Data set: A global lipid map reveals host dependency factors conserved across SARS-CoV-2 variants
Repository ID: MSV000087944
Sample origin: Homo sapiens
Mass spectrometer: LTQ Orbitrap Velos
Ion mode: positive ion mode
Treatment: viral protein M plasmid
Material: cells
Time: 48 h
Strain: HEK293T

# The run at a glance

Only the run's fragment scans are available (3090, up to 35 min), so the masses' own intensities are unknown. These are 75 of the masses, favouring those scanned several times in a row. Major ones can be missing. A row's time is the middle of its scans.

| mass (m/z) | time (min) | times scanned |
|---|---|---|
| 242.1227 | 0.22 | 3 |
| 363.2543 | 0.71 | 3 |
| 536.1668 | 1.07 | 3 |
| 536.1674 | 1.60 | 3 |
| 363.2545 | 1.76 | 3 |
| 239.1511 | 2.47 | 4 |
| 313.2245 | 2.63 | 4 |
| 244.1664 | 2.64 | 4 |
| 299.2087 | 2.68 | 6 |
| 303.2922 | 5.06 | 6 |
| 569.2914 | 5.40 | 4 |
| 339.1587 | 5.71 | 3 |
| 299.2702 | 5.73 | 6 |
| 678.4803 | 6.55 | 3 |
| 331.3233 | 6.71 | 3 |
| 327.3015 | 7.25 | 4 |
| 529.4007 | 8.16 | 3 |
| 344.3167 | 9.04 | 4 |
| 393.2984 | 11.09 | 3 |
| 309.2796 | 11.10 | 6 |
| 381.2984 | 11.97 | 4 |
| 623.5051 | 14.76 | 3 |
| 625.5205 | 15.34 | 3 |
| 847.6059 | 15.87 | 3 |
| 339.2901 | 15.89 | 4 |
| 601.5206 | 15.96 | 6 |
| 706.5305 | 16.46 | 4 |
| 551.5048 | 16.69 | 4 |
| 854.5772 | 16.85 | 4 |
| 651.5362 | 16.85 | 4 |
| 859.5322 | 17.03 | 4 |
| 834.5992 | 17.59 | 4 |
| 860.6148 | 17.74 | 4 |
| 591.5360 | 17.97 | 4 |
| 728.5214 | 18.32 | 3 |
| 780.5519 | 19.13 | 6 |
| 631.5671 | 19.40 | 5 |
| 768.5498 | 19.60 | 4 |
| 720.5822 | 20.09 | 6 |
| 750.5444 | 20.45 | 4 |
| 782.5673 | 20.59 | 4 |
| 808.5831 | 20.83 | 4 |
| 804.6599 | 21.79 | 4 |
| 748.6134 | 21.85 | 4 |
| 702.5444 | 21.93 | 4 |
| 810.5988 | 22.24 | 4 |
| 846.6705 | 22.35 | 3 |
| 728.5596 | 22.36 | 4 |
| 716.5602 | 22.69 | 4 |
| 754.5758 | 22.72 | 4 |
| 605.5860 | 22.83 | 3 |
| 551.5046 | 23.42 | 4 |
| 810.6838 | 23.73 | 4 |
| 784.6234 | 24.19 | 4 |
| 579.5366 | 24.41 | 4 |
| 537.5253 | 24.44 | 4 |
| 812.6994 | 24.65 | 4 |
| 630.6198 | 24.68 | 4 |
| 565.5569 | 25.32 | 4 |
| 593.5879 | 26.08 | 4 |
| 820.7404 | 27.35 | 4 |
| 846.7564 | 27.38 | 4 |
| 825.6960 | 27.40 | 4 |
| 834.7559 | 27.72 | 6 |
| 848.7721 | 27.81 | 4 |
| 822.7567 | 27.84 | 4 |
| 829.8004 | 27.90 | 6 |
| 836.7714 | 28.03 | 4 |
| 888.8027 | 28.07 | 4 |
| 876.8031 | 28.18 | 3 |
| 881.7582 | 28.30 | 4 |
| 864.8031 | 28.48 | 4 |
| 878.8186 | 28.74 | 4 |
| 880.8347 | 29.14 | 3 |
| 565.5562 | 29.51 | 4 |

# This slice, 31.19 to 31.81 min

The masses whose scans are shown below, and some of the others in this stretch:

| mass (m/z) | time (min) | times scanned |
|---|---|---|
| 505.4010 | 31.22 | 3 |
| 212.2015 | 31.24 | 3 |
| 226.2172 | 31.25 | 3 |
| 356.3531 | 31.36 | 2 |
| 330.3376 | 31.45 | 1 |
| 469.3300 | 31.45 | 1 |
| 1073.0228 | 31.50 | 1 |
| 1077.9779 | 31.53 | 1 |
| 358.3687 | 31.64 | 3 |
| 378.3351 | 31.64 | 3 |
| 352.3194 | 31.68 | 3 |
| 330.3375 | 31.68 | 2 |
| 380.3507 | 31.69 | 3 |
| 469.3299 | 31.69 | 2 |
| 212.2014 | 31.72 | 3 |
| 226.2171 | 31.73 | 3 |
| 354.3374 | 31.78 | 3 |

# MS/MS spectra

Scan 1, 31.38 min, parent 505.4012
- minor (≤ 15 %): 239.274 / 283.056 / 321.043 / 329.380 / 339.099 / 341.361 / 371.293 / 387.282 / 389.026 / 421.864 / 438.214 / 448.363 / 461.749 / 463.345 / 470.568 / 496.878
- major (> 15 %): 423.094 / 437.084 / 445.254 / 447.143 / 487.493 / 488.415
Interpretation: Tentative composition C30H53N2O4+. A better scan would help confirm this. Some main peaks are unassigned, so the spectrum may be mixed.

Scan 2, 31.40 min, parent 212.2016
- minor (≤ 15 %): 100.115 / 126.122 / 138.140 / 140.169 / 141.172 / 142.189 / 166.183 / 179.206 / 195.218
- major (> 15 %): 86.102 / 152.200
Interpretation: Tentative composition C13H26NO+. A better scan would help confirm this. Some main peaks are unassigned, so the spectrum may be mixed.

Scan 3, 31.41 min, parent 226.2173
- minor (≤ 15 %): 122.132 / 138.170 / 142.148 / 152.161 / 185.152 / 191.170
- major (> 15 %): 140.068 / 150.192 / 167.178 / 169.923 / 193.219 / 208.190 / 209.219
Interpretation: Tentative composition C14H28NO+. A better scan would help confirm this. Some main peaks are unassigned, so the spectrum may be mixed.

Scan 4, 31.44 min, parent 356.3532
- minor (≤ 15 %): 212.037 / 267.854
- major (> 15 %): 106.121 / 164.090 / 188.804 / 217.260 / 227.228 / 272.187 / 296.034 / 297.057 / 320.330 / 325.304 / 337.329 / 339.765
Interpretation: Composition C22H46NO2+; not identified further. Some main peaks are unassigned, so the spectrum may be mixed.

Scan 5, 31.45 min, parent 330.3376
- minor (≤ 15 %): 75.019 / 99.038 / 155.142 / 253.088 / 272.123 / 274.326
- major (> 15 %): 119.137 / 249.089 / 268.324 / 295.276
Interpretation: Tentative composition C20H44NO2+. Some main peaks are unassigned, so the spectrum may be mixed.

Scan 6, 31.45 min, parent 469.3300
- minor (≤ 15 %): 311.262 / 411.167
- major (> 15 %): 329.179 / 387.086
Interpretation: Tentative composition C28H46NaO4+. A better scan would help confirm this. Some main peaks are unassigned, so the spectrum may be mixed.

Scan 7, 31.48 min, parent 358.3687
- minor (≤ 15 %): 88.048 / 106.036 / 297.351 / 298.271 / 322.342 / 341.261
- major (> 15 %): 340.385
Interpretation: Tentative composition C22H48NO2+.

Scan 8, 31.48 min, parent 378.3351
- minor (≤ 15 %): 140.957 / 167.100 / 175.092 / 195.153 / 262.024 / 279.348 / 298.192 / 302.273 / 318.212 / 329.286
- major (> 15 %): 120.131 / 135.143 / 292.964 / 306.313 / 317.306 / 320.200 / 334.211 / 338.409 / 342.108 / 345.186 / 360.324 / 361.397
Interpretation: Composition C22H45NNaO2+; not identified further. This ion alone may not settle the call. Some main peaks are unassigned, so the spectrum may be mixed.

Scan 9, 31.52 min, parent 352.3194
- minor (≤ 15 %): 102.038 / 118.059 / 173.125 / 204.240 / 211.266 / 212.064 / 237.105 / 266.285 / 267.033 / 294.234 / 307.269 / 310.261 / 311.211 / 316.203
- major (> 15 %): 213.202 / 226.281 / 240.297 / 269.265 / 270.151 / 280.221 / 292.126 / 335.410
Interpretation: Tentative composition C20H43NNaO2+. This ion alone may not settle the call. Some main peaks are unassigned, so the spectrum may be mixed.

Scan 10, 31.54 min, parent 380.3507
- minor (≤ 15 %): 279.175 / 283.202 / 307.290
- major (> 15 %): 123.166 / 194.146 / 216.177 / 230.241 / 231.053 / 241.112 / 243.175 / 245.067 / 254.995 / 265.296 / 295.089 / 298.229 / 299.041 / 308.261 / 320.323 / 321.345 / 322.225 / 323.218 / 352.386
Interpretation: Tentative composition C22H47NNaO2+. This ion alone may not settle the call. Some main peaks are unassigned, so the spectrum may be mixed.

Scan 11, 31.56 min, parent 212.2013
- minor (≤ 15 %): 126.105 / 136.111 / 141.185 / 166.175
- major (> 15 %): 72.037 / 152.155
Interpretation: Tentative composition C13H26NO+. Some main peaks are unassigned, so the spectrum may be mixed.

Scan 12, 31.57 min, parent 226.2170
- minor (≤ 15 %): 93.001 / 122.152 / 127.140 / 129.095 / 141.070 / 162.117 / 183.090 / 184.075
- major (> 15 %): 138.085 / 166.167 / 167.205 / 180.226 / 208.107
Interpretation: Tentative composition C14H28NO+. A better scan would help confirm this. Some main peaks are unassigned, so the spectrum may be mixed.

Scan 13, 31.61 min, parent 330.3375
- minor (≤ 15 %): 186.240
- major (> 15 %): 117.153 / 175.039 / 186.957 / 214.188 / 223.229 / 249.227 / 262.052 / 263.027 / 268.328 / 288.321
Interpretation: Tentative composition C20H44NO2+. Some main peaks are unassigned, so the spectrum may be mixed.

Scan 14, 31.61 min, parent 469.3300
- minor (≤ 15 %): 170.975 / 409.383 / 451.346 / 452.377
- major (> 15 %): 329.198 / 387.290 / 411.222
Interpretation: Tentative composition C28H46NaO4+. A better scan would help confirm this. Some main peaks are unassigned, so the spectrum may be mixed.

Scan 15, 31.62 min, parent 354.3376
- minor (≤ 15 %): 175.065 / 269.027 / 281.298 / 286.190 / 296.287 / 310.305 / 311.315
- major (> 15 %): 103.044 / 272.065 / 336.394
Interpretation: Tentative composition C22H44NO2+. Some main peaks are unassigned, so the spectrum may be mixed.

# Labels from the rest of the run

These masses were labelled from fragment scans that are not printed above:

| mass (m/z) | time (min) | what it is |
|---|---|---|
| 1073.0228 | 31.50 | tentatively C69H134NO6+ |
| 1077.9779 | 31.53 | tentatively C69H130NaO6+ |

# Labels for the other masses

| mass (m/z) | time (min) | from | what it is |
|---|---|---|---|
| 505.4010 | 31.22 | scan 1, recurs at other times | tentatively C30H53N2O4+ (the spectrum may be mixed) (perhaps background, or a peak's tail) |
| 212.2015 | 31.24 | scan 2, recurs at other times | tentatively C13H26NO+ (the spectrum may be mixed) (perhaps background, or a peak's tail) |
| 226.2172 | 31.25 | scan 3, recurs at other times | tentatively C14H28NO+ (the spectrum may be mixed) (perhaps background, or a peak's tail) |
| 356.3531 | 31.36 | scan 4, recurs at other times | probably C22H46NO2+ (the spectrum may be mixed) (perhaps background, or a peak's tail) |
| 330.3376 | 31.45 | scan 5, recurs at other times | tentatively C20H44NO2+ (the spectrum may be mixed) (perhaps background, or a peak's tail) |
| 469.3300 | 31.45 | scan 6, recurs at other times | tentatively C28H46NaO4+ (the spectrum may be mixed) (perhaps background, or a peak's tail) |
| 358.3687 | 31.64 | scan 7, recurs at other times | tentatively C22H48NO2+ (perhaps background, or a peak's tail) |
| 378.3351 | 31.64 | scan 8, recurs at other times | probably C22H45NNaO2+ (the spectrum may be mixed) (perhaps background, or a peak's tail) |
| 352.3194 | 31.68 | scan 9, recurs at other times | tentatively C20H43NNaO2+ (the spectrum may be mixed) (perhaps background, or a peak's tail) |
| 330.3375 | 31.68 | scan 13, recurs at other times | tentatively C20H44NO2+ (the spectrum may be mixed) (perhaps background, or a peak's tail) |
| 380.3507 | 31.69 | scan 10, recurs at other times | tentatively C22H47NNaO2+ (the spectrum may be mixed) (perhaps background, or a peak's tail) |
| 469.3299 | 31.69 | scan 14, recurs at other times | tentatively C28H46NaO4+ (the spectrum may be mixed) (perhaps background, or a peak's tail) |
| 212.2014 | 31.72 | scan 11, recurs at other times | tentatively C13H26NO+ (the spectrum may be mixed) (perhaps background, or a peak's tail) |
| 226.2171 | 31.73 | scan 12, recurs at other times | tentatively C14H28NO+ (the spectrum may be mixed) (perhaps background, or a peak's tail) |
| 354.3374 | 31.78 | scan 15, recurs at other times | tentatively C22H44NO2+ (the spectrum may be mixed) (perhaps background, or a peak's tail) |